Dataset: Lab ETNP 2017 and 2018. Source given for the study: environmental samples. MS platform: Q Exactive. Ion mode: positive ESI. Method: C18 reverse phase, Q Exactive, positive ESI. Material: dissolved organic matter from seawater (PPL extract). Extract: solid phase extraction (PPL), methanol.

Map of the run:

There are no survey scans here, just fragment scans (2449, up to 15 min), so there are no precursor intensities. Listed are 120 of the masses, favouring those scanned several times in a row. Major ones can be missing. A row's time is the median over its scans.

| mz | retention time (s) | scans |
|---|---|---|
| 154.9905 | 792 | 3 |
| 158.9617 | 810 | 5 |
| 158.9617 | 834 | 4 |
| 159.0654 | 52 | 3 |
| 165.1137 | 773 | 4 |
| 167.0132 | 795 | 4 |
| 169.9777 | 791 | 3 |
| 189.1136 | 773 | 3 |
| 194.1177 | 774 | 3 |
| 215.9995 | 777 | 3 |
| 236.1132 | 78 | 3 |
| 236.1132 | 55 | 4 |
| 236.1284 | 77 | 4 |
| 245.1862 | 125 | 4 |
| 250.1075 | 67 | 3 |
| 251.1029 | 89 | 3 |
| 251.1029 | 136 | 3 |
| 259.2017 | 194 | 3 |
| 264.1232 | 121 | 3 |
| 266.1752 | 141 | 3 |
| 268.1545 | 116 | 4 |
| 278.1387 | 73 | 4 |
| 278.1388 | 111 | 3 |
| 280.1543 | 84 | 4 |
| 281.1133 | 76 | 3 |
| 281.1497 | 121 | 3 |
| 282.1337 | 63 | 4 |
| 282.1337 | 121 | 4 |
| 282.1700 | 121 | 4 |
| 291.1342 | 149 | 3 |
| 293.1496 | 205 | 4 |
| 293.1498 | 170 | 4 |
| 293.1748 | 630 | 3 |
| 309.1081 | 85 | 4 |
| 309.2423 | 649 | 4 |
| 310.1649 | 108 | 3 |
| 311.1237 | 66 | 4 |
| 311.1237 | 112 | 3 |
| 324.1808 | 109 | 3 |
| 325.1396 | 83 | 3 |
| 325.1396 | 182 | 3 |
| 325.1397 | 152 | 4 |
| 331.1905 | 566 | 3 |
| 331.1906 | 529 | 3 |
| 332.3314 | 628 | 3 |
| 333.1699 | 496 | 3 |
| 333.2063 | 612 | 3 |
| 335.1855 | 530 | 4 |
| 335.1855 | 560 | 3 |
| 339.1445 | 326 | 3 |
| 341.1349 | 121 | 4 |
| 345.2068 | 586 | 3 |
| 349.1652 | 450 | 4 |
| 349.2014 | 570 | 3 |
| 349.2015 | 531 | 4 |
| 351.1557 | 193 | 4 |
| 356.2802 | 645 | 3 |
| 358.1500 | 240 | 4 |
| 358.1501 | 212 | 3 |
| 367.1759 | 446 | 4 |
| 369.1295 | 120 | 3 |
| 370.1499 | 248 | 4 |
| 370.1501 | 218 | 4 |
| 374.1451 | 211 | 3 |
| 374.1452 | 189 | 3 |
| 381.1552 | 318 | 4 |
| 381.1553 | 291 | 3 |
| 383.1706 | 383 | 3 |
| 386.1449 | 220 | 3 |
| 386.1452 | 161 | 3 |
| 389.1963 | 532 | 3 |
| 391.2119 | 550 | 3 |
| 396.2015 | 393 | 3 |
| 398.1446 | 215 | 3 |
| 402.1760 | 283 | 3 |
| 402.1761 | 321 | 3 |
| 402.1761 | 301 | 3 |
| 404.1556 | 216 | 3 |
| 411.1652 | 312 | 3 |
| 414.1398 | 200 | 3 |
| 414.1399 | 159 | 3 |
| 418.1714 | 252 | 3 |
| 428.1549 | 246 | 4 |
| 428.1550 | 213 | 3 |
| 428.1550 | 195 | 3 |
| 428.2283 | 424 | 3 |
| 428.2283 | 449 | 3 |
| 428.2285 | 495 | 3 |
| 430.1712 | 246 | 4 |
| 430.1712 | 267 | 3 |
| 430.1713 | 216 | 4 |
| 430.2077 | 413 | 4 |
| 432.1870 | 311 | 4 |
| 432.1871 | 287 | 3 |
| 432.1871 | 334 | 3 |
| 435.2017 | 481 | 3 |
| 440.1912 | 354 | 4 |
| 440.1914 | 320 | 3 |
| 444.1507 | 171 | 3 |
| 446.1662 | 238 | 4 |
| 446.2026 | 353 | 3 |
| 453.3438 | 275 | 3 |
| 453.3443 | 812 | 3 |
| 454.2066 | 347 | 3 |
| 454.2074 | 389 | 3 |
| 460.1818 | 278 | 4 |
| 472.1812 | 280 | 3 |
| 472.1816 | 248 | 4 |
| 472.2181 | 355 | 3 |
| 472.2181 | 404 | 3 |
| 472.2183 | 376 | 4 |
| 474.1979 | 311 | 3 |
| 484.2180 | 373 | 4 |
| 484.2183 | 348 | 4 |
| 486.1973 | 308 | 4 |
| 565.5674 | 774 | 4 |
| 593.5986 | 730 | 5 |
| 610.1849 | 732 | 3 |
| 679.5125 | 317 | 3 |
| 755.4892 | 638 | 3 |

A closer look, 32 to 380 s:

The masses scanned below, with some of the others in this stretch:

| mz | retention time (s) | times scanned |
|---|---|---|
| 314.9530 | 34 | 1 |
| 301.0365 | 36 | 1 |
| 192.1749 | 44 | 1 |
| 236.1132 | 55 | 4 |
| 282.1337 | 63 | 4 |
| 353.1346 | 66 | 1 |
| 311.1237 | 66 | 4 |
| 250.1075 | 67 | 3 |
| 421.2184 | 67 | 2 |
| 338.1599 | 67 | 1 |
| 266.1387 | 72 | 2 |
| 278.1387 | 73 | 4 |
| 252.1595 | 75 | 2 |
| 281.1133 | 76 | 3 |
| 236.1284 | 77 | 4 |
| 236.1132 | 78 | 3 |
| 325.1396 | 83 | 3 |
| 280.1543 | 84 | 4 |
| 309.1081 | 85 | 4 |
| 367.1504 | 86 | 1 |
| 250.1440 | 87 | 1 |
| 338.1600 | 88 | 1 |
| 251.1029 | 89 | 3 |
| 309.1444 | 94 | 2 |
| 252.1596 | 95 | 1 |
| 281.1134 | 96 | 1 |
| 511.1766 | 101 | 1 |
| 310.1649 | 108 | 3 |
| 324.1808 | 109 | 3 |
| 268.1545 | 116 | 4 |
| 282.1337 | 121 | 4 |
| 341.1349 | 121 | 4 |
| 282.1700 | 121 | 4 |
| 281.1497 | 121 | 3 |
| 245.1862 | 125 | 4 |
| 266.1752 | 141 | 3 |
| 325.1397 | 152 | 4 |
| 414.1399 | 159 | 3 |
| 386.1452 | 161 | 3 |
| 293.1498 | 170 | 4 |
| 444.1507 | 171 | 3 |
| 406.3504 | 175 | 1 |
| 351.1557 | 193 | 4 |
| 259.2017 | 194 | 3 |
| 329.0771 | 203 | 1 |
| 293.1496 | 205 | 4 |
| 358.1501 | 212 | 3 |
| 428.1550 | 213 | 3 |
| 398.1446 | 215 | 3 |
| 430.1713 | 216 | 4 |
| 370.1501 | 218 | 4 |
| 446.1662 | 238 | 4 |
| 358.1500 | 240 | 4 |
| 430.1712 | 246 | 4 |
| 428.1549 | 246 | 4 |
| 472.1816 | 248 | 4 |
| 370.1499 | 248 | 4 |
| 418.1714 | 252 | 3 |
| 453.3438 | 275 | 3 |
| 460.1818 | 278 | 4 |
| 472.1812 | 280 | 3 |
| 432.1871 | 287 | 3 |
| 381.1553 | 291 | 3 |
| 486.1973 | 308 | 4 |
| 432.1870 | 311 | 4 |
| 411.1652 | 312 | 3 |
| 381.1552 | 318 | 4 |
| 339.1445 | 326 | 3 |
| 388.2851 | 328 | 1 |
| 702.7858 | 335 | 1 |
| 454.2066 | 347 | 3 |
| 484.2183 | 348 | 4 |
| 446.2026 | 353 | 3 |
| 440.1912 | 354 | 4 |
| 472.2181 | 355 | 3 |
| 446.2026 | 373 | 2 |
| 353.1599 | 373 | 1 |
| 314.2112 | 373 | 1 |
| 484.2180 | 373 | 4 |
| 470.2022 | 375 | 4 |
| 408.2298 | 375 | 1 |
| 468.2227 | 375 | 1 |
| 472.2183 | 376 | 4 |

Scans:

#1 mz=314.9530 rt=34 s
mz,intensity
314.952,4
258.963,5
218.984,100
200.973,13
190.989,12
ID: Reads as inorganic or metal-containing ion. (p = 0.80)

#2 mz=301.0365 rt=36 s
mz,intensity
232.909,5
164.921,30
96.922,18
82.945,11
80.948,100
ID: Reads as inorganic or metal-containing ion. (p = 0.65)

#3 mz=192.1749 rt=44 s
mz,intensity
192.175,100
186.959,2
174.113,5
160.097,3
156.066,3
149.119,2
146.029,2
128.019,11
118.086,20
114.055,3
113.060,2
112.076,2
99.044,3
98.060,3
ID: Ion formula probably C13H22N+. The call may need more than this one scan.

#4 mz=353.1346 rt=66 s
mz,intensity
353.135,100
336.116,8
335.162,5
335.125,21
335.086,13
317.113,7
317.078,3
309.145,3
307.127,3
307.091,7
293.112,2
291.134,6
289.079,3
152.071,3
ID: Ion formula probably C16H21N2O7+. (p = 0.85).
Peaks:
  m/z 353.135 precursor
  m/z 335.125 C16H19N2O6+
  m/z 317.113 C16H17N2O5+
  m/z 309.145 C15H21N2O5+
  m/z 307.091 C14H15N2O6+
  m/z 293.112 C14H17N2O5+
  m/z 291.134 C15H19N2O4+
  m/z 152.071 C8H10NO2+

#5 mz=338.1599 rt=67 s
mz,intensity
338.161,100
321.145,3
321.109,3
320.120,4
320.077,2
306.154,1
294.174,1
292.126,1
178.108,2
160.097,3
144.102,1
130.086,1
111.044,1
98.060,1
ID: Ion formula probably C17H24NO6+. This scan alone may not settle the call.

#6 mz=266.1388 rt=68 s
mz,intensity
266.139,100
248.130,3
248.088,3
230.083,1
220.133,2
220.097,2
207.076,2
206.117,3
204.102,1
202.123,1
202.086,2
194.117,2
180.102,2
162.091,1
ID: Ion formula C14H20NO4+; adduct and structure open. (p = 0.99).
Peaks:
  m/z 266.139 precursor
  m/z 220.133 C13H18NO2+
  m/z 220.097 C12H14NO3+
  m/z 206.117 C12H16NO2+
  m/z 204.102 C12H14NO2+
  m/z 202.123 C13H16NO+
  m/z 202.086 C12H12NO2+
  m/z 194.117 C11H16NO2+
  m/z 180.102 C10H14NO2+
  m/z 162.091 C10H12NO+

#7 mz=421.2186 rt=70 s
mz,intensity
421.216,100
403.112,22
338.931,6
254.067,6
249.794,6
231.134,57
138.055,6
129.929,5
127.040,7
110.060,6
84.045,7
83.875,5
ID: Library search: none. Formula: undetermined. Small ions: 138.055 C7H8NO2+, 127.040 C6H7O3+, 110.060 C6H8NO+, 84.045 C4H6NO+.

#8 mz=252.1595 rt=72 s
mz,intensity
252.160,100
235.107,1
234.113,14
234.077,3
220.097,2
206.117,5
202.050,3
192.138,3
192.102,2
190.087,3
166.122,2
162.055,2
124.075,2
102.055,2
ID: Ion formula probably C14H22NO3+.

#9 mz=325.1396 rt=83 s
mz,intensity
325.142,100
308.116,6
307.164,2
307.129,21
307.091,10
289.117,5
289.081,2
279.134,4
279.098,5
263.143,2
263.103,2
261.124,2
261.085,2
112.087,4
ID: Likely formula C15H20N2O6 ([M+H]+, ion C15H21N2O6+). (p = 0.72).
Peaks:
  m/z 325.142 precursor
  m/z 307.129 C15H19N2O5+
  m/z 279.134 C14H19N2O4+
  m/z 279.098 C13H15N2O5+
  m/z 263.103 C13H15N2O4+
  m/z 261.124 C14H17N2O3+

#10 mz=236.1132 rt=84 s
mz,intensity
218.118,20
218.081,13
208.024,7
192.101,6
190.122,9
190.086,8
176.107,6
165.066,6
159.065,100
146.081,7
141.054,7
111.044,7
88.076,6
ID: Likely triacetin, CC(=O)OCC(COC(C)=O)OC(C)=O (C9H14O6, [M+NH4]+). (p = 0.78).
Peaks:
  m/z 159.065 C7H11O4+
  m/z 141.054 C7H9O3+
  m/z 111.044 C6H7O2+
Ranked candidates for C9H14O6 [M+NH4]+:
  triacetin, CC(=O)OCC(COC(C)=O)OC(C)=O (0.78)
  1,1-diacetyloxypropan-2-yl acetate, CC(=O)OC(C)C(OC(C)=O)OC(C)=O (0.04)
  other (0.18)

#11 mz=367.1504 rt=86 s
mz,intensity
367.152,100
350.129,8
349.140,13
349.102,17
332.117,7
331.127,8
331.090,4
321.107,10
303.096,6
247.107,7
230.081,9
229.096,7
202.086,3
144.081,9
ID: Ion formula C17H23N2O7+; adduct and structure open. (p = 1.00).
Peaks:
  m/z 367.152 precursor
  m/z 349.140 C17H21N2O6+
  m/z 321.107 C15H17N2O6+
  m/z 247.107 C13H15N2O3+
  m/z 230.081 C13H12NO3+
  m/z 202.086 C12H12NO2+
  m/z 144.081 C10H10N+

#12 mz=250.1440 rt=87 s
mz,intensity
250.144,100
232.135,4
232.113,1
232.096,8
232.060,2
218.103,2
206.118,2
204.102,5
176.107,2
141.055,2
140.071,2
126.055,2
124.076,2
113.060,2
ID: Ion formula C14H20NO3+; adduct and structure open. (p = 1.00).
Peaks:
  m/z 250.144 precursor
  m/z 206.118 C12H16NO2+
  m/z 204.102 C12H14NO2+
  m/z 176.107 C11H14NO+
  m/z 141.055 C7H9O3+
  m/z 140.071 C7H10NO2+
  m/z 126.055 C6H8NO2+
  m/z 124.076 C7H10NO+
  m/z 113.060 C6H9O2+

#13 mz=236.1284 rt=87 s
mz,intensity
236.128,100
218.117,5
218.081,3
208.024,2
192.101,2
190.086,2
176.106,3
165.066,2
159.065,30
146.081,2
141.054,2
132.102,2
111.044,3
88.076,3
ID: Ion formula probably C13H18NO3+.

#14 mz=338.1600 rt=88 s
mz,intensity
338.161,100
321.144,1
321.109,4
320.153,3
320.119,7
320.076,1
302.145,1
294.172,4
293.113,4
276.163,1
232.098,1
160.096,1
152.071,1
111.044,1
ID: Ion formula probably C17H24NO6+. This scan alone may not settle the call.

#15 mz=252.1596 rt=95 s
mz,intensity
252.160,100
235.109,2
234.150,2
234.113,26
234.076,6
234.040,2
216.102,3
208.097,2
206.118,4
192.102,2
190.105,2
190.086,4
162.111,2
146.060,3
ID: Ion formula probably C14H22NO3+.

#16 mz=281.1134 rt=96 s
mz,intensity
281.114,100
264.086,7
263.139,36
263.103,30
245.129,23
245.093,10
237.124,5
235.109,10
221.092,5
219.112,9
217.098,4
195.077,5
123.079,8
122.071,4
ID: Ion formula probably C13H17N2O5+. This ion alone may not settle the call.

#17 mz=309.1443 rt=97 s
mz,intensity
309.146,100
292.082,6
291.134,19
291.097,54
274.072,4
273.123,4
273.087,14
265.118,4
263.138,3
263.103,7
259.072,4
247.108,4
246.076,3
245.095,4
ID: Ion formula C15H21N2O5+; adduct and structure open. This scan alone may not settle the call.

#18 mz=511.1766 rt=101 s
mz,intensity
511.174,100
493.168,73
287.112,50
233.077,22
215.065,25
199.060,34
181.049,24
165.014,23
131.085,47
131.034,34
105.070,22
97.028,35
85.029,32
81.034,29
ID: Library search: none. Formula: undetermined. Small ions: 131.085 C10H11+, 105.070 C8H9+, 97.028 C5H5O2+, 85.029 C4H5O2+, 81.034 C5H5O+.

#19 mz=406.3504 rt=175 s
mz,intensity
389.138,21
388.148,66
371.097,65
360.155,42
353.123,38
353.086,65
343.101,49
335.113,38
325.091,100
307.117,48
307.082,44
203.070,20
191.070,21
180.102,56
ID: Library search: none. Formula: undetermined.

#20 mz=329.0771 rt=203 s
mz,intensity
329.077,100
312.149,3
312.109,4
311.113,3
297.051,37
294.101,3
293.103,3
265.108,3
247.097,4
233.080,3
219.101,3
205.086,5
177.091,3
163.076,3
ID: Ion formula probably C16H13N2O6+. (p = 0.56).
Peaks:
  m/z 329.077 precursor
  m/z 297.051 C15H9N2O5+
  m/z 233.080 C13H13O4+

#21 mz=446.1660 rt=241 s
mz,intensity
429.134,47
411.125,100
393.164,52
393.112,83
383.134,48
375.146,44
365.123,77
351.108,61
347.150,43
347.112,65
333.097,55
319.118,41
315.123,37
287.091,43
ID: Ion formula probably C19H28NO11+. (p = 0.69).
Peaks:
  m/z 393.164 C16H27NO10+•
  m/z 383.134 C18H23O9+
  m/z 365.123 C18H21O8+
  m/z 351.108 C17H19O8+
  m/z 347.112 C18H19O7+
  m/z 333.097 C17H17O7+
  m/z 319.118 C17H19O6+
  m/z 315.123 C18H19O5+
  m/z 287.091 C16H15O5+

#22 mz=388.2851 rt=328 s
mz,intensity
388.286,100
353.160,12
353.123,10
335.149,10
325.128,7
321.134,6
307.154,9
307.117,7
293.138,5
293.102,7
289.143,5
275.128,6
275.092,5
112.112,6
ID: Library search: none. Formula: undetermined. Small ions: 112.112 C7H14N+.

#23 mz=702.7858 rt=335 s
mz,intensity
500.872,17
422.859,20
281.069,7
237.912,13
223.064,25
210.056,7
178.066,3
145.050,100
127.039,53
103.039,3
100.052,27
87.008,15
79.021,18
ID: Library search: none. Formula: undetermined. Small ions: 127.039 C6H7O3+, 87.008 C3H3O3+.

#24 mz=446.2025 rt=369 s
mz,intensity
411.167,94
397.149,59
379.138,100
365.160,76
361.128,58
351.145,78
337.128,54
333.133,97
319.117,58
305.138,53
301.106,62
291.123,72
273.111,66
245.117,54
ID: Likely formula C20H28O10 ([M+NH4]+, ion C20H32NO10+). (p = 0.89).
Peaks:
  m/z 397.149 C19H25O9+
  m/z 379.138 C19H23O8+
  m/z 365.160 C19H25O7+
  m/z 361.128 C19H21O7+
  m/z 351.145 C18H23O7+
  m/z 337.128 C17H21O7+
  m/z 333.133 C18H21O6+
  m/z 319.117 C17H19O6+
  m/z 305.138 C17H21O5+
  m/z 301.106 C17H17O5+
  m/z 245.117 C15H17O3+

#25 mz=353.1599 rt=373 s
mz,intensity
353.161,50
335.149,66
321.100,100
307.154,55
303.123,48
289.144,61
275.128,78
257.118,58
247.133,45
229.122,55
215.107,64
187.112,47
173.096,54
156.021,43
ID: Likely formula C18H24O7 ([M+H]+, ion C18H25O7+). (p = 0.94).
Peaks:
  m/z 353.161 precursor
  m/z 335.149 C18H23O6+
  m/z 307.154 C17H23O5+
  m/z 303.123 C17H19O5+
  m/z 289.144 C17H21O4+
  m/z 275.128 C16H19O4+
  m/z 257.118 C16H17O3+
  m/z 247.133 C15H19O3+
  m/z 229.122 C15H17O2+
  m/z 215.107 C14H15O2+
  m/z 187.112 C13H15O+
  m/z 173.096 C12H13O+

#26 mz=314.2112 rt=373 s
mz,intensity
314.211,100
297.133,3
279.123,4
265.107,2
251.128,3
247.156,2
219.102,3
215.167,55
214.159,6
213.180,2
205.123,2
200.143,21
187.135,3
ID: Likely formula C20H27NO2 ([M+H]+, ion C20H28NO2+). (p = 0.72).
Peaks:
  m/z 314.211 precursor
  m/z 215.167 C15H21N+•
  m/z 214.159 C15H20N+
  m/z 200.143 C14H18N+

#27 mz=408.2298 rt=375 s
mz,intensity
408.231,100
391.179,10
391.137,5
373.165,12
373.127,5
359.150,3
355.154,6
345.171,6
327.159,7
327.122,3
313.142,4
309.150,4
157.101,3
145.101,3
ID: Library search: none. Formula: undetermined. Small ions: 157.101 C12H13+, 145.101 C11H13+.

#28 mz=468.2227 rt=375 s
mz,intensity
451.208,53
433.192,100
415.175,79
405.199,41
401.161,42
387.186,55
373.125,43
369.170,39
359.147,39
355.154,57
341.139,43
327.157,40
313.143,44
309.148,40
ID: Ion formula C23H34NO9+; adduct and structure open.

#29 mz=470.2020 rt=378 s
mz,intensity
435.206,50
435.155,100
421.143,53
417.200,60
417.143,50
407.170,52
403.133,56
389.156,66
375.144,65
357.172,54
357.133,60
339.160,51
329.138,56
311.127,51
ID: Ion formula C22H32NO10+; adduct and structure open. (p = 0.99).
Peaks:
  m/z 417.200 C19H31NO9+•
  m/z 407.170 C21H27O8+
  m/z 375.144 C20H23O7+
  m/z 357.133 C20H21O6+
  m/z 339.160 C21H23O4+
  m/z 329.138 C19H21O5+
  m/z 311.127 C19H19O4+

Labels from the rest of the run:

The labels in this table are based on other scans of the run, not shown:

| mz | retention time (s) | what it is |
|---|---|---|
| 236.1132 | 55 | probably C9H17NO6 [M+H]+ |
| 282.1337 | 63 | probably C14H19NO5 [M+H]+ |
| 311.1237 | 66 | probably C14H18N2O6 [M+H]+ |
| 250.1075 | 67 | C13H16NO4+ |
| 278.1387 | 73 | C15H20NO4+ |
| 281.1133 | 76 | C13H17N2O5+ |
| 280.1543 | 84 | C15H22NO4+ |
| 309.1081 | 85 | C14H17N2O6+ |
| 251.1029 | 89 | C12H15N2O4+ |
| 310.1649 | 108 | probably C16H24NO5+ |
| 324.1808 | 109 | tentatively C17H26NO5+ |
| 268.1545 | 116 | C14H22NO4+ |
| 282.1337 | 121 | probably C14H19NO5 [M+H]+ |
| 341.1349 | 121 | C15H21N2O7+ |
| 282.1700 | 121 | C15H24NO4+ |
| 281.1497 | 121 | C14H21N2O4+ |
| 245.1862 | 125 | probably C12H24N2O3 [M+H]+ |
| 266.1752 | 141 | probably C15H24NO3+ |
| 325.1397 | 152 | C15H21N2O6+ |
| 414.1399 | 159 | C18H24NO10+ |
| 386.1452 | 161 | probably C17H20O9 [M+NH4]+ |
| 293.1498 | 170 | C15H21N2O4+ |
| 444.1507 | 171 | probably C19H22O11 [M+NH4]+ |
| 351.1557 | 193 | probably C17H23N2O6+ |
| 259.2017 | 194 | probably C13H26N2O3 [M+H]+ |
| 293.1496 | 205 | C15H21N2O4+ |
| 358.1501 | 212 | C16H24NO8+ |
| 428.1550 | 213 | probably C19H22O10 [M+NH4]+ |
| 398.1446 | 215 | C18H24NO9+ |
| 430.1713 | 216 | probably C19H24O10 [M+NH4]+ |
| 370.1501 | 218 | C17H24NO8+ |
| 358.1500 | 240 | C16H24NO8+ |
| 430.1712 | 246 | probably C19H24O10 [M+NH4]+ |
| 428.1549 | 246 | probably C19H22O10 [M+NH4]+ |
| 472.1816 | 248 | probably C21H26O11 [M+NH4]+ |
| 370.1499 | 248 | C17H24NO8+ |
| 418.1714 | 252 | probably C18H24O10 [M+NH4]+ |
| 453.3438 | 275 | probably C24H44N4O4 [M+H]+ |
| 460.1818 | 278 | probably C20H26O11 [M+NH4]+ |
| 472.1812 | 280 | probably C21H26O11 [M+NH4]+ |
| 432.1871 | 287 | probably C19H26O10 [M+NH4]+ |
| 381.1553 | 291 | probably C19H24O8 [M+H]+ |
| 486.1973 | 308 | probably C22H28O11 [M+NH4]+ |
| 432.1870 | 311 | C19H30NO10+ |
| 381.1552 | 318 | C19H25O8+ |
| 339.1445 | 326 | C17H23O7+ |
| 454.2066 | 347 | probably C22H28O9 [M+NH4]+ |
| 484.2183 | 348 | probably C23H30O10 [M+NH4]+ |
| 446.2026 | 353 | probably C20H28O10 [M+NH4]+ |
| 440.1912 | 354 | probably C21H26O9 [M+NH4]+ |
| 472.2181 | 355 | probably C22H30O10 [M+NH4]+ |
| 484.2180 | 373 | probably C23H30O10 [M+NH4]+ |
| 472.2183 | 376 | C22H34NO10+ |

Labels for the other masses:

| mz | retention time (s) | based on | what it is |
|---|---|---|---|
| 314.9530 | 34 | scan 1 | probably an inorganic or metal-containing ion |
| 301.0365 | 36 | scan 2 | probably an inorganic or metal-containing ion |
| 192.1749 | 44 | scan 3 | tentatively C13H22N+ |
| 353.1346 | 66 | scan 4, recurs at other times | tentatively C16H21N2O7+ (perhaps background, or a peak's tail) |
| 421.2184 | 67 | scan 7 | no label |
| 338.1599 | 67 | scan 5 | tentatively C17H24NO6+ |
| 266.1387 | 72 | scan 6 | C14H20NO4+ |
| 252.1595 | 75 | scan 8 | tentatively C14H22NO3+ |
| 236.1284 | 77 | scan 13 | tentatively C13H18NO3+ |
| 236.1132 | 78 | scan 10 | likely triacetin, C9H14O6 [M+NH4]+ |
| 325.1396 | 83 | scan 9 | probably C15H20N2O6 [M+H]+ |
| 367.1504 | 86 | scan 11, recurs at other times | C17H23N2O7+ (perhaps background, or a peak's tail) |
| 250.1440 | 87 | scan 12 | C14H20NO3+ |
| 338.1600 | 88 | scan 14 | tentatively C17H24NO6+ |
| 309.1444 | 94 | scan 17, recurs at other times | probably C15H21N2O5+ (perhaps background, or a peak's tail) |
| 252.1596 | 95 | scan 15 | tentatively C14H22NO3+ |
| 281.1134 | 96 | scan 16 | tentatively C13H17N2O5+ |
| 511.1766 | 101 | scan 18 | no label |
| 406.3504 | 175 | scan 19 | no label |
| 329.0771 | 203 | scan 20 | tentatively C16H13N2O6+ |
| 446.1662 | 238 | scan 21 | tentatively C19H28NO11+ |
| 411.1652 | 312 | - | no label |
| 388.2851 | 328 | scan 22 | no label |
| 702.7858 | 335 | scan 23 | no label |
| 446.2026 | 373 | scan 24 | probably C20H28O10 [M+NH4]+ |
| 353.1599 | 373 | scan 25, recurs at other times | probably C18H24O7 [M+H]+ (perhaps background, or a peak's tail) |
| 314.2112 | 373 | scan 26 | probably C20H27NO2 [M+H]+ |
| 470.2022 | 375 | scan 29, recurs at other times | C22H32NO10+ (perhaps background, or a peak's tail) |
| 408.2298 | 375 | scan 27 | no label |
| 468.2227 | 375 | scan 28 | probably C23H34NO9+ |